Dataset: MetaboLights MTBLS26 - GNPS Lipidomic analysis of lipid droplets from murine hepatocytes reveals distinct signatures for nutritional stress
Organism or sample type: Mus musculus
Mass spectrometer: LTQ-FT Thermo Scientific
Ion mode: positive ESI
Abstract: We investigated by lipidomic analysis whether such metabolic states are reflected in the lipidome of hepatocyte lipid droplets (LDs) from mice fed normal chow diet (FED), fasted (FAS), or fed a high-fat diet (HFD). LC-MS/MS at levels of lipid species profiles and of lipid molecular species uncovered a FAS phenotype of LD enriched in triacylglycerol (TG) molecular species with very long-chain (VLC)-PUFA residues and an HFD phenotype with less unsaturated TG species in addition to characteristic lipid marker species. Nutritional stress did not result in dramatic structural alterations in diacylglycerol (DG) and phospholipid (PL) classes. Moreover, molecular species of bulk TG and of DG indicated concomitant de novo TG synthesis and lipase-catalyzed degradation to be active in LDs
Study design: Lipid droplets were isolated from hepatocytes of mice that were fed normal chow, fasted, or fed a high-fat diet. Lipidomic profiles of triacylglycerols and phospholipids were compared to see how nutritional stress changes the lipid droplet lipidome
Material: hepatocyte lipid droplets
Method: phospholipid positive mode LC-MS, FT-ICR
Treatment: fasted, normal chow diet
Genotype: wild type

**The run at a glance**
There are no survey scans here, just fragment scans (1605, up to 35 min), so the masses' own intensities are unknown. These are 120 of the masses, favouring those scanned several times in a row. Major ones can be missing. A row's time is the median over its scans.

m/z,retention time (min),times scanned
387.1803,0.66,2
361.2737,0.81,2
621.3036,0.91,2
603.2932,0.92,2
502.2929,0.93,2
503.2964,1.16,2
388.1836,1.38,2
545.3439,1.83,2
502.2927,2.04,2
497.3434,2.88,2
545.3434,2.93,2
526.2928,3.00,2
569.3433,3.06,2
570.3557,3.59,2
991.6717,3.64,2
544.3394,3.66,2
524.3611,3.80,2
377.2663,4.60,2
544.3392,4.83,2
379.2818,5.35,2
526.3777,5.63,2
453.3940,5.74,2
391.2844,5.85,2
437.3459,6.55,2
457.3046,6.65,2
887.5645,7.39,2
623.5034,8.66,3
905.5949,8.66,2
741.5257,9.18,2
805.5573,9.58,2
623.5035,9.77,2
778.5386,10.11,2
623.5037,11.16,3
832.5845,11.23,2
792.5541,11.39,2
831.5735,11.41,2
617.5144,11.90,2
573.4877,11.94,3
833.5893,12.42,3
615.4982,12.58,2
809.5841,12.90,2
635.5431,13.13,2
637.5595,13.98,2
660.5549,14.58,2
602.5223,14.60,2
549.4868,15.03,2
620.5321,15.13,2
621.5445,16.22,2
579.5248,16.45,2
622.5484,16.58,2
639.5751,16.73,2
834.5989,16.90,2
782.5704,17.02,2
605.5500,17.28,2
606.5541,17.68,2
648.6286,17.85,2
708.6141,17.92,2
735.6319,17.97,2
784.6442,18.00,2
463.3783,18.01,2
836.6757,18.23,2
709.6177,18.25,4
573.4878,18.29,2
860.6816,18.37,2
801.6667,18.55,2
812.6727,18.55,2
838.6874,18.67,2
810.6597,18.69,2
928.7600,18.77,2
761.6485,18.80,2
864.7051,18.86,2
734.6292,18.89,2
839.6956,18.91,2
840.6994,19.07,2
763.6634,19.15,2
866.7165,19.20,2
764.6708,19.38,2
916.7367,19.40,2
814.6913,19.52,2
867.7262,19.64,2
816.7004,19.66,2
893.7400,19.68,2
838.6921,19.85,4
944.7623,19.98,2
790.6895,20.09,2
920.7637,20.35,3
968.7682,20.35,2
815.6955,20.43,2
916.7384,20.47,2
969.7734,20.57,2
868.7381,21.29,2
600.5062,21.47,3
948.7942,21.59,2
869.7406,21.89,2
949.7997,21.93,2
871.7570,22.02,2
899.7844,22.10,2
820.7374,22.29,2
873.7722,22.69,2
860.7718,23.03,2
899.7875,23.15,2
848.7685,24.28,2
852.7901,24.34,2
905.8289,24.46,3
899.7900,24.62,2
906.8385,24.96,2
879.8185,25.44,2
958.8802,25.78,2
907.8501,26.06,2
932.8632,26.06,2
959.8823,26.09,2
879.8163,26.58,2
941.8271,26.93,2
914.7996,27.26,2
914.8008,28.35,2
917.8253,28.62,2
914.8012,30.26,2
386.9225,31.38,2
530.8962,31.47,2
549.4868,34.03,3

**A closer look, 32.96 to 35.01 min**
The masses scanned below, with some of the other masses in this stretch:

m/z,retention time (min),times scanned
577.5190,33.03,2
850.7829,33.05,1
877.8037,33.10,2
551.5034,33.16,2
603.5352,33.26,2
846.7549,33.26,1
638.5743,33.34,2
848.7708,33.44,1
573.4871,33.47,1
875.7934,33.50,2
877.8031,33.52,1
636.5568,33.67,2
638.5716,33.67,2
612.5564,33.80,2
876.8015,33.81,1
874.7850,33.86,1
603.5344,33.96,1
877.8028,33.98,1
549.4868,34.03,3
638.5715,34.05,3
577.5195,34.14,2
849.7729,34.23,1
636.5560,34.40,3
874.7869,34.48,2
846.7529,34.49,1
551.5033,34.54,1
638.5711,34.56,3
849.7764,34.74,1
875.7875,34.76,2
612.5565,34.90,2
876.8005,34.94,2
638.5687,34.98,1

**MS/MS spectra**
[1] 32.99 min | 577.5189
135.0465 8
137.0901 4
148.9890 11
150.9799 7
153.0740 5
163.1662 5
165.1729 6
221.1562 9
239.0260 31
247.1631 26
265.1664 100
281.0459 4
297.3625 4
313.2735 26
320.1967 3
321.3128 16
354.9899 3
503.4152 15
Best ion formula, uncertain: C37H69O4+. Some main peaks are unassigned, so the spectrum may be mixed.

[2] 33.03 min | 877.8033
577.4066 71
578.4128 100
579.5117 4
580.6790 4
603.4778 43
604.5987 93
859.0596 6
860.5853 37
Best ion formula, uncertain: C55H106NO6+. What was isolated is the M+1 isotope of that ion.

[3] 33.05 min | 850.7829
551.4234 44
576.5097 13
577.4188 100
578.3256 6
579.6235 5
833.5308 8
Best ion formula, uncertain: C53H104NO6+. A better scan would help confirm this. Some main peaks are unassigned, so the spectrum may be mixed.

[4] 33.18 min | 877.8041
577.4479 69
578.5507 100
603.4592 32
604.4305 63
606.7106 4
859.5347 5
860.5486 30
Best ion formula, uncertain: C55H106NO6+. What was isolated is the M+1 isotope of that ion.

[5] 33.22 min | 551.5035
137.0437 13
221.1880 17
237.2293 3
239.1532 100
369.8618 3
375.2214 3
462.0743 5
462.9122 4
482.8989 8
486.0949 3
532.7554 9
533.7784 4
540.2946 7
Tentatively Octenidine, CCCCCCCCN=c1ccn(CCCCCCCCCCn2ccc(=NCCCCCCCC)cc2)cc1 or a related isomer (C36H62N4, [M+H]+).
Peaks: 239.1532 C16H19N2+
Ranked candidates for C36H62N4 [M+H]+: 44% Octenidine, CCCCCCCCN=c1ccn(CCCCCCCCCCn2ccc(=NCCCCCCCC)cc2)cc1; 56% something else

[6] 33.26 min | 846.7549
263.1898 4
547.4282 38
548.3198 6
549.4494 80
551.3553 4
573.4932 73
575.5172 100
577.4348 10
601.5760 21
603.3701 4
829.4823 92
Best ion formula, uncertain: C53H100NO6+.
Peaks: 549.4494 C34H61O5+; 573.4932 C37H65O4+; 601.5760 C37H77O5+

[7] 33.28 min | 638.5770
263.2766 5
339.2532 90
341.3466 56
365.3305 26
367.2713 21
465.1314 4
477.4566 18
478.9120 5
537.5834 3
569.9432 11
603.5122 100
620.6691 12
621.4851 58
Best ion formula, uncertain: C39H76NO5+. A better scan would help confirm this. Some main peaks are unassigned, so the spectrum may be mixed.

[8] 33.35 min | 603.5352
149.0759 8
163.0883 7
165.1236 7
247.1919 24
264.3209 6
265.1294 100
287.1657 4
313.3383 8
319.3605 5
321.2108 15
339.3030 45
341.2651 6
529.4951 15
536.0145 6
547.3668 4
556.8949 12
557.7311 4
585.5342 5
Best ion formula, uncertain: C39H71O4+. Some main peaks are unassigned, so the spectrum may be mixed.

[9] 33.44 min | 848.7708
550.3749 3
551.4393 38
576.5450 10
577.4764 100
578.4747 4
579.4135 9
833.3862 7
Best ion formula, uncertain: C53H102NO6+. A better scan would help confirm this. Some main peaks are unassigned, so the spectrum may be mixed.

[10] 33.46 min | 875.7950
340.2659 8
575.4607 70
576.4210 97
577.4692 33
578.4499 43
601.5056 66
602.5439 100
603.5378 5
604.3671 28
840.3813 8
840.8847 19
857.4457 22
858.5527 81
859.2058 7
Best ion formula, uncertain: C55H104NO6+. What was isolated is the M+1 isotope of that ion.

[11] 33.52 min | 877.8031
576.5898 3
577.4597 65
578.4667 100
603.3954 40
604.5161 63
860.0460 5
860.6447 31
Best ion formula, uncertain: C55H106NO6+. What was isolated is the M+1 isotope of that ion.

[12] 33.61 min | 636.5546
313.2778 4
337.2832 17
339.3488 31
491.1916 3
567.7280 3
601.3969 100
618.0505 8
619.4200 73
Best ion formula, uncertain: C39H74NO5+. A better scan would help confirm this. Some main peaks are unassigned, so the spectrum may be mixed.

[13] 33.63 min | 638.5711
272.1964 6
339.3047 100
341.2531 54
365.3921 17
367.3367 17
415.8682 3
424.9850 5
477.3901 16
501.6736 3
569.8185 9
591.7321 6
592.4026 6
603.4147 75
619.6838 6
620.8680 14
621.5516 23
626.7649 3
Best ion formula, uncertain: C39H76NO5+. A better scan would help confirm this.

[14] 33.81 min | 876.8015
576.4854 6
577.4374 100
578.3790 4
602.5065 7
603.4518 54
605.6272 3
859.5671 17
Best ion formula, uncertain: C55H106NO6+. Some main peaks are unassigned, so the spectrum may be mixed.

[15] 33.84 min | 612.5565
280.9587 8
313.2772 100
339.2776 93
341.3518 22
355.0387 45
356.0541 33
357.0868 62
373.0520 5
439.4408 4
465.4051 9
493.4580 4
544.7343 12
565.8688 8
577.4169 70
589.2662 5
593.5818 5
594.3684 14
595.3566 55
Best ion formula, uncertain: C37H74NO5+. Some main peaks are unassigned, so the spectrum may be mixed.

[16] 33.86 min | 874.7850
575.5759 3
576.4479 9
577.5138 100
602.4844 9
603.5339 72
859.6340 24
Best ion formula, uncertain: C55H104NO6+.
Peaks: 577.5138 C37H69O4+; 603.5339 C39H71O4+

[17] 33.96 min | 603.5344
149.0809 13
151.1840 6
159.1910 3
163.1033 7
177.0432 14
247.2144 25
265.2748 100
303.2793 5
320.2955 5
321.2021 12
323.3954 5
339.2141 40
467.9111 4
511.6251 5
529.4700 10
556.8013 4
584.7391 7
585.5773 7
Best ion formula, uncertain: C39H71O4+. Some main peaks are unassigned, so the spectrum may be mixed.

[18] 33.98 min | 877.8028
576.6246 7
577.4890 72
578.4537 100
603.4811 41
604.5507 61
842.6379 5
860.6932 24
Best ion formula, uncertain: C55H106NO6+. What was isolated is the M+1 isotope of that ion.

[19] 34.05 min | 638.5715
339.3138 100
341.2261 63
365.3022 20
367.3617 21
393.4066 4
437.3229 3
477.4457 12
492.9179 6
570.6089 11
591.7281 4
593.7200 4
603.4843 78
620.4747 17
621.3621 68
Best ion formula, uncertain: C39H76NO5+. Some main peaks are unassigned, so the spectrum may be mixed.

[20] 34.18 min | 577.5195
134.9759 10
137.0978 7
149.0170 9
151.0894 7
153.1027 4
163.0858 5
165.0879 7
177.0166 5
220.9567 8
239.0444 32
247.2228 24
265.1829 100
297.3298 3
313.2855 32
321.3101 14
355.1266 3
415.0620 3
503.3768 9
Best ion formula, uncertain: C37H69O4+. Some main peaks are unassigned, so the spectrum may be mixed.

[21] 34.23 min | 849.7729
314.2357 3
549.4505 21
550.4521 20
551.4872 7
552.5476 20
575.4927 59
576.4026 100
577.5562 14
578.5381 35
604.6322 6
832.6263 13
Best ion formula, uncertain: C53H102NO6+. What was isolated is the M+1 isotope of that ion.

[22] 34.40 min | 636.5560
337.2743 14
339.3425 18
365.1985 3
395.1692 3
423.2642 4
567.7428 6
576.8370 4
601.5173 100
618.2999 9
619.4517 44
Best ion formula, uncertain: C39H74NO5+.
Peaks: 337.2743 C21H37O3+; 601.5173 C39H69O4+ loss of H2O + NH3

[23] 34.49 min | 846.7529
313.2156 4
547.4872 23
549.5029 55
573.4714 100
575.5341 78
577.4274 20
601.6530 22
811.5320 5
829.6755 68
Best ion formula, uncertain: C53H100NO6+. A better scan would help confirm this.
Peaks: 313.2156 C21H29O2+; 575.5341 C38H71O3+

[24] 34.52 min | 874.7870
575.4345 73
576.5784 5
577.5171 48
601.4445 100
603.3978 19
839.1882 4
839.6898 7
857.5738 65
Best ion formula, uncertain: C55H104NO6+. Some main peaks are unassigned, so the spectrum may be mixed.

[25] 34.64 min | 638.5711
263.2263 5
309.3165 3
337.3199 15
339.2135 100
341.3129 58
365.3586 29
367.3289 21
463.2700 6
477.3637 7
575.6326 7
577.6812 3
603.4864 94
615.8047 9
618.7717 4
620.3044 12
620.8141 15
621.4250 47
Best ion formula, uncertain: C39H76NO5+. A better scan would help confirm this. Some main peaks are unassigned, so the spectrum may be mixed.

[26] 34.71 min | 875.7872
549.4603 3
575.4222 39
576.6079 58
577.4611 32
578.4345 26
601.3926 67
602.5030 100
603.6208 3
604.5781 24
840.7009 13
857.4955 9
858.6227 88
Best ion formula, uncertain: C55H104NO6+. What was isolated is the M+1 isotope of that ion.

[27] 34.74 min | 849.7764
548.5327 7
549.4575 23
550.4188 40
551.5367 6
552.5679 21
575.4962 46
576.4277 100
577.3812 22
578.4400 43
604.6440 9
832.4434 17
Best ion formula, uncertain: C53H102NO6+. What was isolated is the M+1 isotope of that ion.

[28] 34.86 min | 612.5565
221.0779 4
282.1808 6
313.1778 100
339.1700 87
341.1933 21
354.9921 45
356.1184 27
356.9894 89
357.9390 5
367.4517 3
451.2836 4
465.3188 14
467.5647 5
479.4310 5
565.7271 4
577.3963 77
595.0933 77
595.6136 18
Best ion formula, uncertain: C37H74NO5+. A better scan would help confirm this. Some main peaks are unassigned, so the spectrum may be mixed.

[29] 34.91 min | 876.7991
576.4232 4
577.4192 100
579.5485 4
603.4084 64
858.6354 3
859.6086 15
Best ion formula, uncertain: C55H106NO6+. Some main peaks are unassigned, so the spectrum may be mixed.

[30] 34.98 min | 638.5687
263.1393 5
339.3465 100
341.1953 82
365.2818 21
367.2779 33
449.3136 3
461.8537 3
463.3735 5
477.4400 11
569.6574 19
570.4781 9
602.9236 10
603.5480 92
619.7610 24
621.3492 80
Best ion formula, uncertain: C39H76NO5+. A better scan would help confirm this. Some main peaks are unassigned, so the spectrum may be mixed.

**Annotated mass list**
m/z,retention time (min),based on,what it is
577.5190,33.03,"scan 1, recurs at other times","tentatively C37H69O4+ (the spectrum may be mixed) (perhaps background, or a peak's tail)"
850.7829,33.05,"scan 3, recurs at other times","tentatively C53H104NO6+ (the spectrum may be mixed) (perhaps background, or a peak's tail)"
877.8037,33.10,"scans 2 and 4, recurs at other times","perhaps an isotope peak of C55H106NO6+ (perhaps background, or a peak's tail)"
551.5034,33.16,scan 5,"tentatively Octenidine or an isomer, C36H62N4 [M+H]+, usually a lab contaminant"
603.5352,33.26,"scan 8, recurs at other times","tentatively C39H71O4+ (the spectrum may be mixed) (perhaps background, or a peak's tail)"
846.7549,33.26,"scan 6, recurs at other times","tentatively C53H100NO6+ (perhaps background, or a peak's tail)"
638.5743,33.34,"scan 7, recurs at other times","tentatively C39H76NO5+ (the spectrum may be mixed) (perhaps background, or a peak's tail)"
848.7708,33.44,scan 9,tentatively C53H102NO6+ (the spectrum may be mixed)
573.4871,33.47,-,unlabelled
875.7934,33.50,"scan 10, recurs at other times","perhaps an isotope peak of C55H104NO6+ (perhaps background, or a peak's tail)"
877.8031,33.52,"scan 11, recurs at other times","perhaps an isotope peak of C55H106NO6+ (perhaps background, or a peak's tail)"
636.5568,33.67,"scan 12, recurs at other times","tentatively C39H74NO5+ (the spectrum may be mixed) (perhaps background, or a peak's tail)"
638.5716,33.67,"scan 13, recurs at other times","tentatively C39H76NO5+ (perhaps background, or a peak's tail)"
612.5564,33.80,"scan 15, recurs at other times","tentatively C37H74NO5+ (the spectrum may be mixed) (perhaps background, or a peak's tail)"
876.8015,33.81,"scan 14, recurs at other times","tentatively C55H106NO6+ (the spectrum may be mixed) (perhaps background, or a peak's tail)"
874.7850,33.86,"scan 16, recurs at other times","tentatively C55H104NO6+ (perhaps background, or a peak's tail)"
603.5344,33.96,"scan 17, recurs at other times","tentatively C39H71O4+ (the spectrum may be mixed) (perhaps background, or a peak's tail)"
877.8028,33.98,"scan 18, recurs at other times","perhaps an isotope peak of C55H106NO6+ (perhaps background, or a peak's tail)"
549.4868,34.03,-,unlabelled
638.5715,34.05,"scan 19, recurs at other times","tentatively C39H76NO5+ (the spectrum may be mixed) (perhaps background, or a peak's tail)"
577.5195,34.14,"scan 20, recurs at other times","tentatively C37H69O4+ (the spectrum may be mixed) (perhaps background, or a peak's tail)"
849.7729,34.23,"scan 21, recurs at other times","perhaps an isotope peak of C53H102NO6+ (perhaps background, or a peak's tail)"
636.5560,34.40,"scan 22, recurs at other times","tentatively C39H74NO5+ (perhaps background, or a peak's tail)"
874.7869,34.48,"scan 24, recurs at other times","tentatively C55H104NO6+ (the spectrum may be mixed) (perhaps background, or a peak's tail)"
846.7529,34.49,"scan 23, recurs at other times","tentatively C53H100NO6+ (perhaps background, or a peak's tail)"
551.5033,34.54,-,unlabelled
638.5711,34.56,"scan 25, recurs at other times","tentatively C39H76NO5+ (the spectrum may be mixed) (perhaps background, or a peak's tail)"
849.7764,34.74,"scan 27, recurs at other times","perhaps an isotope peak of C53H102NO6+ (perhaps background, or a peak's tail)"
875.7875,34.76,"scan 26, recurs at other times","perhaps an isotope peak of C55H104NO6+ (perhaps background, or a peak's tail)"
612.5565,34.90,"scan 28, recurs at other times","tentatively C37H74NO5+ (the spectrum may be mixed) (perhaps background, or a peak's tail)"
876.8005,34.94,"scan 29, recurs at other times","tentatively C55H106NO6+ (the spectrum may be mixed) (perhaps background, or a peak's tail)"
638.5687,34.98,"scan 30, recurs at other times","tentatively C39H76NO5+ (the spectrum may be mixed) (perhaps background, or a peak's tail)"